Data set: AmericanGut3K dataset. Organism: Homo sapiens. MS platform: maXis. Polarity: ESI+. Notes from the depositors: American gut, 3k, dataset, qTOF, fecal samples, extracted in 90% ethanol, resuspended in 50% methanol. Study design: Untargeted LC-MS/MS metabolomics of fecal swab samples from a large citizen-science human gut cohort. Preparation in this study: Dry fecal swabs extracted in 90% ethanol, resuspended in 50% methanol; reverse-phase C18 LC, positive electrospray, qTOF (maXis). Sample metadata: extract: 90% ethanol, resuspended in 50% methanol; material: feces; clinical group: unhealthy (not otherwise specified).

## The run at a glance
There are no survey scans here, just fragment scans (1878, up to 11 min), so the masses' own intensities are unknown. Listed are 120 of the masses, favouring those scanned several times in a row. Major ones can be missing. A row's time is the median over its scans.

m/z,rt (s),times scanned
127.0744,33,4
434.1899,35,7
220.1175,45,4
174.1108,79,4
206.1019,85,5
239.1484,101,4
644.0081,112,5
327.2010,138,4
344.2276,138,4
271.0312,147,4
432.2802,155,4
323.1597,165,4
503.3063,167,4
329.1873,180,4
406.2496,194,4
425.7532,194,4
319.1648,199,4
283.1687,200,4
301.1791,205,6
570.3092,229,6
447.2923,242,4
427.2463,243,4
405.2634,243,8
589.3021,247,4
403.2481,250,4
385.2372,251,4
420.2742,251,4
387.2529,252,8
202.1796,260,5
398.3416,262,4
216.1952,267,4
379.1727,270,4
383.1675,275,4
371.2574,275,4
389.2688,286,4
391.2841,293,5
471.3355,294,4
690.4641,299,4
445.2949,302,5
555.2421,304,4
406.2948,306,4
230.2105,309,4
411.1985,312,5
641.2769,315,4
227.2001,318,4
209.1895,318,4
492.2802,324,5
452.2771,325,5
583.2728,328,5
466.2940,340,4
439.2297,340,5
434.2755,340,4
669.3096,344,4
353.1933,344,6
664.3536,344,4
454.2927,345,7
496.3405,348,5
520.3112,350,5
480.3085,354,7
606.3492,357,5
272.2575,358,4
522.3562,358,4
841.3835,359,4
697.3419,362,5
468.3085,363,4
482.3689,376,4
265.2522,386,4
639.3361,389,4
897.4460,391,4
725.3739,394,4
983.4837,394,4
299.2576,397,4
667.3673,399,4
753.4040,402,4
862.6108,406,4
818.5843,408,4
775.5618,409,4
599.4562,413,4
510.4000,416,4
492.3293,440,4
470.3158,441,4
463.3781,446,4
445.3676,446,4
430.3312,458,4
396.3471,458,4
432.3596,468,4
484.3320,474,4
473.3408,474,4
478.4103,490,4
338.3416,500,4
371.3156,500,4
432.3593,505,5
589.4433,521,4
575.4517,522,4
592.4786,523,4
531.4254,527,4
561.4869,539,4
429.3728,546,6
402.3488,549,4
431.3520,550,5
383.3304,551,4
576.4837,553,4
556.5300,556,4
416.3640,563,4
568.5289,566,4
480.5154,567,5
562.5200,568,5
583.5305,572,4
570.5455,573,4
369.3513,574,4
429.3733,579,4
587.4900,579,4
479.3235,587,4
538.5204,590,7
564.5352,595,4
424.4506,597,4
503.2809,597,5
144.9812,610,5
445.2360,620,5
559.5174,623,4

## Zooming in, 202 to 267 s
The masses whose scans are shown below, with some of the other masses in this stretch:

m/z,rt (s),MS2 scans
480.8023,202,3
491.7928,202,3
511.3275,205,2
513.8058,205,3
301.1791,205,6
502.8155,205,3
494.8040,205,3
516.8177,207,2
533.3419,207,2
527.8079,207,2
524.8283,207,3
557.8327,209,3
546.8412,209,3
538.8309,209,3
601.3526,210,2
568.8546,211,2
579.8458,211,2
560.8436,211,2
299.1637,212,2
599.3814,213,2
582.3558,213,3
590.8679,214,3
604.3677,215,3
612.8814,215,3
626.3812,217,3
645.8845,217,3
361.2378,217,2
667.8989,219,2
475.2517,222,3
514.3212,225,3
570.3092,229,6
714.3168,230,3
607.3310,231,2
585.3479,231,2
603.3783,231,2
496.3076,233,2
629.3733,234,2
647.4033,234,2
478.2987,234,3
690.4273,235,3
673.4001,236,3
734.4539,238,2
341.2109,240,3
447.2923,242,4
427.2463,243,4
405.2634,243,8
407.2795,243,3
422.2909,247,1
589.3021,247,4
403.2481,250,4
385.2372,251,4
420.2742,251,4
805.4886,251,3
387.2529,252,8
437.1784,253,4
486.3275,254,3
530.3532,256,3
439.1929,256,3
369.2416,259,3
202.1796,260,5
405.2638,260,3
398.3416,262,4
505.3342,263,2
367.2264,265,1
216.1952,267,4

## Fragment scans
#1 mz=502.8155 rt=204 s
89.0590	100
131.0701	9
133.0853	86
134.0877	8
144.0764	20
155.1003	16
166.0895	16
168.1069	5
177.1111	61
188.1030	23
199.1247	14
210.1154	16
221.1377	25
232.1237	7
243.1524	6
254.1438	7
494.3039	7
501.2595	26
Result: Small ions: 133.0853 C6H13O3+, 131.0701 C6H11O3+, 89.0590 C4H9O2+. Commonly read as 133.0853 (polyethylene glycol unit), 89.0590 (polyethylene glycol unit), though other structures fit. No confident formula. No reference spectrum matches.

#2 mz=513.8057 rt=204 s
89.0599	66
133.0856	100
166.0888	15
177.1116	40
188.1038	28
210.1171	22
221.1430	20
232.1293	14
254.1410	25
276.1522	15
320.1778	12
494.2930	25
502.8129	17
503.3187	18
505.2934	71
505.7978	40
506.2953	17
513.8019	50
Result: Small ions: 133.0856 C6H13O3+, 89.0599 C4H9O2+. Commonly read as 133.0856 (polyethylene glycol unit), 89.0599 (polyethylene glycol unit), though other structures fit. No confident formula. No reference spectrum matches.

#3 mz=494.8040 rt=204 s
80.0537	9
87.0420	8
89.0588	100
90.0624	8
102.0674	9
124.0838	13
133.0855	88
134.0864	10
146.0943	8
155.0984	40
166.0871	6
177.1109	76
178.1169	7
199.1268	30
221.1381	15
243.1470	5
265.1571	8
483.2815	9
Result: Small ions: 133.0855 C6H13O3+, 89.0588 C4H9O2+. Commonly read as 133.0855 (polyethylene glycol unit), 89.0588 (polyethylene glycol unit), though other structures fit. No confident formula. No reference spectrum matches.

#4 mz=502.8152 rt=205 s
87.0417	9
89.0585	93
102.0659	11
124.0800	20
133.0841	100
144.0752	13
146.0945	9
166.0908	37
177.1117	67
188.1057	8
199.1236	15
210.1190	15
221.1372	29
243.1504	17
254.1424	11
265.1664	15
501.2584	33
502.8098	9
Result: Small ions: 144.0752 C5H10N3O2+, 89.0585 C4H9O2+. Commonly read as 89.0585 (polyethylene glycol unit), though other structures fit. No confident formula. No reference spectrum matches.

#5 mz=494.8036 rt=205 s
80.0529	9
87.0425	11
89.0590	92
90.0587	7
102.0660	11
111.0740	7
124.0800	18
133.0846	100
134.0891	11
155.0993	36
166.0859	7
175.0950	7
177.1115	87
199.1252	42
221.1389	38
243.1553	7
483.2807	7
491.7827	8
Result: Small ions: 166.0859 C9H12NO2+, 89.0590 C4H9O2+. Commonly read as 89.0590 (polyethylene glycol unit), though other structures fit. No confident formula. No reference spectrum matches.

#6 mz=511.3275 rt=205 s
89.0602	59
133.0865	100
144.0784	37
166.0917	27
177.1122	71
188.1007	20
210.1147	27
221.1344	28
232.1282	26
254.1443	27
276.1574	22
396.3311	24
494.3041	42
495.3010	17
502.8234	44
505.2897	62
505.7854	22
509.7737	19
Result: Tentative composition C28H47O8+. A better scan would help confirm this.

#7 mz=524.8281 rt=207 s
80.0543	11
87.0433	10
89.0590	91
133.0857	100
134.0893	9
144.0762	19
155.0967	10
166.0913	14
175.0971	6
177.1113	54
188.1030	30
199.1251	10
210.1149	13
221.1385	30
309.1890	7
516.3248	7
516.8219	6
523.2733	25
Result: Small ions: 133.0857 C6H13O3+, 89.0590 C4H9O2+, 87.0433 C4H7O2+. Commonly read as 133.0857 (polyethylene glycol unit), 89.0590 (polyethylene glycol unit), though other structures fit. No confident formula. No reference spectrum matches.

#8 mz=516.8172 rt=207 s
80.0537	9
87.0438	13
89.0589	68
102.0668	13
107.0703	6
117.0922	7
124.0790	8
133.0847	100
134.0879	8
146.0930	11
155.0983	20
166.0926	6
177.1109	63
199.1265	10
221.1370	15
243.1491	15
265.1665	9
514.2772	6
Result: Small ions: 107.0703 C4H11O3+, 89.0589 C4H9O2+, 87.0438 C4H7O2+. Commonly read as 89.0589 (polyethylene glycol unit), though other structures fit. No confident formula. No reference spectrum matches.

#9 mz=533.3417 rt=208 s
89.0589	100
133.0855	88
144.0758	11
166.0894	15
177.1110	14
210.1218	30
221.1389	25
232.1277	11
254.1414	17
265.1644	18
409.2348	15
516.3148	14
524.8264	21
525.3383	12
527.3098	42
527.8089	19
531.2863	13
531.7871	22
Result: Small ions: 144.0758 C5H10N3O2+, 133.0855 C6H13O3+, 89.0589 C4H9O2+. Commonly read as 133.0855 (polyethylene glycol unit), 89.0589 (polyethylene glycol unit), though other structures fit. No confident formula. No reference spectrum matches.

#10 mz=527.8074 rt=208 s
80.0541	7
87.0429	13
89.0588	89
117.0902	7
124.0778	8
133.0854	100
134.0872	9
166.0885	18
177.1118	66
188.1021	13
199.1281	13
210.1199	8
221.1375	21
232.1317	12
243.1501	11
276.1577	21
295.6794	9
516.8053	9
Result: Small ions: 133.0854 C6H13O3+, 89.0588 C4H9O2+, 87.0429 C4H7O2+. Commonly read as 133.0854 (polyethylene glycol unit), 89.0588 (polyethylene glycol unit), though other structures fit. No confident formula. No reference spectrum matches.

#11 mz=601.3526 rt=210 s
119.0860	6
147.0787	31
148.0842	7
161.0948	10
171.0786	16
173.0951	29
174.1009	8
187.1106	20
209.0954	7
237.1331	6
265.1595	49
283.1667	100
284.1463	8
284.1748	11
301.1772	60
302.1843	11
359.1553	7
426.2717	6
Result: Tentative composition C38H49O6+. This ion alone may not settle the call.
Peak formulas, by exact mass:
- 301.1772 C19H25O3+
- 284.1748 C19H24O2+•
- 283.1667 C19H23O2+
- 237.1331 C10H21O6+
- 209.0954 C15H13O+
- 187.1106 C13H15O+
- 173.0951 C12H13O+
- 171.0786 C12H11O+
- 161.0948 C11H13O+
- 147.0787 C10H11O+

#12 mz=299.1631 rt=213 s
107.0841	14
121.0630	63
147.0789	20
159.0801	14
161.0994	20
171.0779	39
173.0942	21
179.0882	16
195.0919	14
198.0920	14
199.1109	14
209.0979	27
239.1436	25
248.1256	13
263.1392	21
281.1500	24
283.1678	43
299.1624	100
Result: Tentative composition C19H23O3+.

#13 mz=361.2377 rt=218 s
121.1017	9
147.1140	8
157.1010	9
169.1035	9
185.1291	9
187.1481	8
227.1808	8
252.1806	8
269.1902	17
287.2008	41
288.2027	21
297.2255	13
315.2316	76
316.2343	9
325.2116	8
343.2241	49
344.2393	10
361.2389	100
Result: Mass differences fit CH2O2 to 315.2316. Small ions: 157.1010 C12H13+. No confident formula. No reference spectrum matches.

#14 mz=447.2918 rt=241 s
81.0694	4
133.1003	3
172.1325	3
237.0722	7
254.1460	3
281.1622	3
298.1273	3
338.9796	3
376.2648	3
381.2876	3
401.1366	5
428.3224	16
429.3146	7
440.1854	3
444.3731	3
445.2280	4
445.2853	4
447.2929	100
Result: Small ions: 172.1325 C9H18NO2+, 133.1003 C10H13+, 81.0694 C6H9+. No confident formula. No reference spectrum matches.

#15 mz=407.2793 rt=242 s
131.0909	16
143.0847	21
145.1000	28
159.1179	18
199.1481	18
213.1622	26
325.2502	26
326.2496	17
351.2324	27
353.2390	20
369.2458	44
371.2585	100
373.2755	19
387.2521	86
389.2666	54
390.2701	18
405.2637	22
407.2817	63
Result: Mass differences fit H2O to 389.2666. Small ions: 145.1000 C11H13+, 143.0847 C11H11+. No confident formula. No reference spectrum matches.

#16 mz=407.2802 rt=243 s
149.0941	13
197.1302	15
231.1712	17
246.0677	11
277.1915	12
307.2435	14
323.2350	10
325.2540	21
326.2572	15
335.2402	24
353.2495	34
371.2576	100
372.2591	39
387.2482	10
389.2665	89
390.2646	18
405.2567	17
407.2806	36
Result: Composition C24H39O5+; not identified further. A better scan would help confirm this.

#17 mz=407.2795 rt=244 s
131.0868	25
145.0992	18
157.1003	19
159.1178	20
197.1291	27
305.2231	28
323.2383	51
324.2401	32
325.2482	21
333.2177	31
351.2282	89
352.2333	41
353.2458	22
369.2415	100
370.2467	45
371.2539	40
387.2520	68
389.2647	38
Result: Composition C24H39O5+; not identified further.

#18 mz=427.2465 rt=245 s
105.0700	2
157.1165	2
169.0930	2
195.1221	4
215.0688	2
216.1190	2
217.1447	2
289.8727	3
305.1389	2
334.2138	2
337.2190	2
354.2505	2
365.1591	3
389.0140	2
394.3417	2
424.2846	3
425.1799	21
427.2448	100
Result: Tentative composition C26H35O5+. A better scan would help confirm this.

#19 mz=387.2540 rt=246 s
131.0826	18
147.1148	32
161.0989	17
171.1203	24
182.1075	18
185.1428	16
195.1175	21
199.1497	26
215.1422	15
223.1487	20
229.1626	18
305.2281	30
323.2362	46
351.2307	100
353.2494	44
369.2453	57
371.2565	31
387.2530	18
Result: Likely formula C24H34O4 ([M+H]+, ion C24H35O4+).

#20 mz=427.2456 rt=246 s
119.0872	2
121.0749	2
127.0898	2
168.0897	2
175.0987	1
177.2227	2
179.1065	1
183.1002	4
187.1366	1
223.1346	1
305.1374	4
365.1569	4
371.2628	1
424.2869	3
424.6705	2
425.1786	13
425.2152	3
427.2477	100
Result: Tentative composition C26H35O5+. A better scan would help confirm this.

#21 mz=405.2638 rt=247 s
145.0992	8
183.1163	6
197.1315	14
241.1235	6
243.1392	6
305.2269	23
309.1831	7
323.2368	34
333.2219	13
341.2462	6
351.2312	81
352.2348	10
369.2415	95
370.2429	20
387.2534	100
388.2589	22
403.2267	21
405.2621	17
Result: Composition C24H37O5+; not identified further. A better scan would help confirm this.

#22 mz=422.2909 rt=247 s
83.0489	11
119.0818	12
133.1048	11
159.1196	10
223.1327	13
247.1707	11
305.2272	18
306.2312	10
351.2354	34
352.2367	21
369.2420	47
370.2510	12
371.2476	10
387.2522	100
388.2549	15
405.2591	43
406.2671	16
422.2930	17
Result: Likely formula C24H36O5 ([M+NH4]+, ion C24H40NO5+). Class: Steroids and steroid derivatives.
Peak formulas, by exact mass:
- 406.2671 C24H38O5+•
- 387.2522 C24H35O4+
- 369.2420 C24H33O3+
- 352.2367 C24H32O2+•
- 306.2312 C23H30+•
- 83.0489 C5H7O+
Structure candidates for C24H36O5 [M+NH4]+, most likely first:
- 0.15 3alpha-Hydroxy-1,7-dioxo-5beta-cholan-24-oic Acid, CC(CCC(=O)O)C1CCC2C3C(=O)CC4CC(O)CC(=O)C4(C)C3CCC12C
- 0.07 3a-7,12-diketo-cholanic-acid, CC(CCC(=O)O)C1CCC2C3C(=O)CC4CC(O)CCC4(C)C3CC(=O)C12C
- 0.78 none of these

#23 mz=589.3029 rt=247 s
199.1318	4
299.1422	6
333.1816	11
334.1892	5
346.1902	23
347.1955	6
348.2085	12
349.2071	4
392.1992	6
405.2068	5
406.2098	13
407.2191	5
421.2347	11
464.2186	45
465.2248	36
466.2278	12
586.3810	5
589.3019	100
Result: Likely formula C33H40N4O6 ([M+H]+, ion C33H41N4O6+).
Peak formulas, by exact mass:
- 589.3019 C33H41N4O6+ (precursor)
- 465.2248 C28H33O6+
- 464.2186 C31H30NO3+
- 406.2098 C24H28N3O3+
- 405.2068 C29H27NO+•
- 392.1992 C28H26NO+
- 349.2071 C14H29N4O6+
- 346.1902 C22H24N3O+
- 334.1892 C21H24N3O+
- 299.1422 C22H19O+
- 199.1318 C11H19O3+
Structure candidates for C33H40N4O6 [M+H]+, most likely first:
- 0.10 CC=C1C(=CC2=NC(=Cc3[nH]c(CC4NC(=O)C(CC)=C4C)c(C)c3CCC(=O)O)C(CCC(=O)O)=C2C)NC(=O)C1C (in silico)
- 0.90 none of these

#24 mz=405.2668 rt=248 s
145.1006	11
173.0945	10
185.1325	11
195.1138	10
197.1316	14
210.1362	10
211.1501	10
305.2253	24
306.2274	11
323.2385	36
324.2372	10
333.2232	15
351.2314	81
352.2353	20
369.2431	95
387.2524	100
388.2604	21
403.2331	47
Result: Elutes with scan 22, and together they fit one molecule, C24H36O5, as [M+NH4]+ there and [M+H]+ here. Without that clue: Mass differences fit 2 H2O to 369.2431. Small ions: 145.1006 C11H13+. Tentative formulas, best first: C21H41O5S+, score 0.39. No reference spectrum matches.

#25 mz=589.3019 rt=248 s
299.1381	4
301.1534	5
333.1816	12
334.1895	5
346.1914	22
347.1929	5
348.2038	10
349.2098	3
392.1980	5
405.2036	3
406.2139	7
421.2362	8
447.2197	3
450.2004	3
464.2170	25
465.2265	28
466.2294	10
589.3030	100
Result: Tentative formulas, best first: C33H41N4O6+, score 0.16. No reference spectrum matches.

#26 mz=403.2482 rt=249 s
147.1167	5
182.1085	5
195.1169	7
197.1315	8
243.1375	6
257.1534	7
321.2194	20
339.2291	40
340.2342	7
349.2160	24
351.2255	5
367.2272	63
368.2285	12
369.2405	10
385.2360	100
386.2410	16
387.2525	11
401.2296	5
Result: Likely Dehydrocholic acid, CC(CCC(=O)O)C1CCC2C3C(=O)CC4CC(=O)CCC4(C)C3CC(=O)C12C or a close isomer (C24H34O5, [M+H]+). Class: Steroids and steroid derivatives.
Peak formulas, by exact mass:
- 385.2360 C24H33O4+
- 339.2291 C23H31O2+
- 321.2194 C23H29O+
- 243.1375 C16H19O2+
- 197.1315 C15H17+
- 147.1167 C11H15+
Structure candidates for C24H34O5 [M+H]+, most likely first:
- 0.29 Dehydrocholic acid, CC(CCC(=O)O)C1CCC2C3C(=O)CC4CC(=O)CCC4(C)C3CC(=O)C12C
- 0.11 CC(CCC(=O)O)C1CCC2C3CC(=O)C4CC(=O)CCC4(C)C3CC(=O)C12C
- 0.60 none of these

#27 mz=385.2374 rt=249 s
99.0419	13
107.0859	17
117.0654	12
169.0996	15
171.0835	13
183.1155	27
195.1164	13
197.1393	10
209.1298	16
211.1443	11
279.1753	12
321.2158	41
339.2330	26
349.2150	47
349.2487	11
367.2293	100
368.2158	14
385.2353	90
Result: Comes out with scan 26, and together they fit one molecule, C24H34O5, as [M+H]+ there and [M+H-H2O]+ here. That would make the ion C24H33O4+.

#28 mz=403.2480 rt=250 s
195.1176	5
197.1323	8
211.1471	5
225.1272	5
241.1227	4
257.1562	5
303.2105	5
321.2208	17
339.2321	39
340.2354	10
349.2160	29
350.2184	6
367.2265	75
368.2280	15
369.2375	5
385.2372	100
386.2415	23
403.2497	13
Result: Composition C24H35O5+; not identified further. A better scan would help confirm this.

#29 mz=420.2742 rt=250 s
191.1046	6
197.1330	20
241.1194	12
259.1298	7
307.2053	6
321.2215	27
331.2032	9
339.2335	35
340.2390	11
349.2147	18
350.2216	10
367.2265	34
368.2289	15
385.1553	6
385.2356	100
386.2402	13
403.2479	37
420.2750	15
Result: Appears at about the same time as scan 26, and together they fit one molecule, C24H34O5, as [M+H]+ there and [M+NH4]+ here. The ion is then C24H38NO5+.

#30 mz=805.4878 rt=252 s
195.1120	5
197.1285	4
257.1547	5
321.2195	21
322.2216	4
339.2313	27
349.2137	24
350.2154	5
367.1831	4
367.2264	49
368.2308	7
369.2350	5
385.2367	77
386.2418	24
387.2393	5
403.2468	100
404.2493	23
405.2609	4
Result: Appears at about the same time as scan 26, and together they fit one molecule, C24H34O5, as [M+H]+ there and [2M+H]+ here. The ion is then C48H69O10+.
Peak formulas, by exact mass:
- 405.2609 C24H37O5+
- 403.2468 C24H35O5+
- 385.2367 C24H33O4+
- 367.2264 C24H31O3+
- 349.2137 C24H29O2+
- 339.2313 C23H31O2+
- 321.2195 C23H29O+

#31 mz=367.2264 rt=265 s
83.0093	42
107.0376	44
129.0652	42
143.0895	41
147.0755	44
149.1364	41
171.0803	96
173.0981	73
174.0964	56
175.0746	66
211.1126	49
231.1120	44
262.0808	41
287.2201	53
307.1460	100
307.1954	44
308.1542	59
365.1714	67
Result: Tentative composition C24H31O3+. Much of the strong signal is not assigned to this ion.

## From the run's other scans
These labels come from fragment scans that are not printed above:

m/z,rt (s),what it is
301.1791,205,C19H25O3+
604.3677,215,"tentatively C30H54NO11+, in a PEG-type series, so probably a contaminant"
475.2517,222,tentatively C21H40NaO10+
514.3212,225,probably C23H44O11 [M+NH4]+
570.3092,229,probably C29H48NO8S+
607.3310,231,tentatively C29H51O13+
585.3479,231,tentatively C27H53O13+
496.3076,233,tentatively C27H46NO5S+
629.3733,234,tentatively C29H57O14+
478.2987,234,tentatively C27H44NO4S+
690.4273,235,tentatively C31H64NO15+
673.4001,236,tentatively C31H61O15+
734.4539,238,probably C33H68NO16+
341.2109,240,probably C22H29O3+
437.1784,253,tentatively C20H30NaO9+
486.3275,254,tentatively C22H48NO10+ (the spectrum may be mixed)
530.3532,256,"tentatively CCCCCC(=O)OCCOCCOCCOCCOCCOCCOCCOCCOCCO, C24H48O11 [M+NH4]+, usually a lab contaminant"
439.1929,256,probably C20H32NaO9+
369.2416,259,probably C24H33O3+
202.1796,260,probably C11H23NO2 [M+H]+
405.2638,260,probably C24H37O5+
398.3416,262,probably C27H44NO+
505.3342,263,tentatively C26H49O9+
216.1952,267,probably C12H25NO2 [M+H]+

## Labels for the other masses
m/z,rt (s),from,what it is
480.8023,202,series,"likely a PEG-type polymer or detergent, one of a series 44.026 Da apart in neutral mass"
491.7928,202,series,"likely a PEG-type polymer or detergent, one of a series 44.026 Da apart in neutral mass"
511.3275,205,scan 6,tentatively C28H47O8+
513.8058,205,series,"likely a PEG-type polymer or detergent, one of a series 44.026 Da apart in neutral mass"
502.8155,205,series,"likely a PEG-type polymer or detergent, one of a series 44.026 Da apart in neutral mass"
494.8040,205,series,"likely a PEG-type polymer or detergent, one of a series 44.026 Da apart in neutral mass"
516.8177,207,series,"likely a PEG-type polymer or detergent, one of a series 44.026 Da apart in neutral mass"
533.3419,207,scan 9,not assigned
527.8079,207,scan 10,not assigned
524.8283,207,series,"likely a PEG-type polymer or detergent, one of a series 44.026 Da apart in neutral mass"
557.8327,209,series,"likely a PEG-type polymer or detergent, one of a series 44.026 Da apart in neutral mass"
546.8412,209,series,"likely a PEG-type polymer or detergent, one of a series 44.026 Da apart in neutral mass"
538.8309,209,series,"likely a PEG-type polymer or detergent, one of a series 44.026 Da apart in neutral mass"
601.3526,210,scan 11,tentatively C38H49O6+
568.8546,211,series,"likely a PEG-type polymer or detergent, one of a series 44.026 Da apart in neutral mass"
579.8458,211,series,"likely a PEG-type polymer or detergent, one of a series 44.026 Da apart in neutral mass"
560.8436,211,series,"likely a PEG-type polymer or detergent, one of a series 44.026 Da apart in neutral mass"
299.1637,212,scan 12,tentatively C19H23O3+
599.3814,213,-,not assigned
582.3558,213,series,"likely a PEG-type polymer or detergent, one of a series 44.026 Da apart in neutral mass"
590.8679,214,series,"likely a PEG-type polymer or detergent, one of a series 44.026 Da apart in neutral mass"
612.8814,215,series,"likely a PEG-type polymer or detergent, one of a series 44.026 Da apart in neutral mass"
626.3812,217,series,"likely a PEG-type polymer or detergent, one of a series 44.026 Da apart in neutral mass"
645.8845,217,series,"likely a PEG-type polymer or detergent, one of a series 44.026 Da apart in neutral mass"
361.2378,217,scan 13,not assigned
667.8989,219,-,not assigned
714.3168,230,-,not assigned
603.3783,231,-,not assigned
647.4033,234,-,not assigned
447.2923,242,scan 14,not assigned
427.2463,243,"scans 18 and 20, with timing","tentatively C26H35O5+, though it may just be [M+Na]+ of the molecule that gives 422.2909 (C24H36O5)"
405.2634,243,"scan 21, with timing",probably [M+H]+ of the molecule that gives 422.2909 (C24H36O5)
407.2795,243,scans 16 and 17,probably C24H39O5+
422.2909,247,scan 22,probably C24H36O5 [M+NH4]+
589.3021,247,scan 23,probably C33H40N4O6 [M+H]+
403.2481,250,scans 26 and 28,"likely Dehydrocholic acid or an isomer, C24H34O5 [M+H]+"
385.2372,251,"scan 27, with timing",probably [M+H-H2O]+ of the molecule that gives 403.2481 (likely Dehydrocholic acid or an isomer)
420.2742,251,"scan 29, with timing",probably [M+NH4]+ of the molecule that gives 403.2481 (likely Dehydrocholic acid or an isomer)
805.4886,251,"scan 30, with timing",probably [2M+H]+ of the molecule that gives 403.2481 (likely Dehydrocholic acid or an isomer)
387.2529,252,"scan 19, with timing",probably [M+H-H2O]+ of the molecule that gives 422.2909 (C24H36O5)
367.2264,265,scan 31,tentatively C24H31O3+ (the spectrum may be mixed)

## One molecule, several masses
- At 247 s, 3 masses probably come from one molecule, C24H36O5: 422.2909 [M+NH4]+, 405.2634 [M+H]+ and 387.2529 [M+H-H2O]+.
- At 250 s, 4 masses probably come from one molecule, likely Dehydrocholic acid or an isomer (C24H34O5): 403.2481 [M+H]+, 420.2742 [M+NH4]+, 385.2372 [M+H-H2O]+ and 805.4886 [2M+H]+.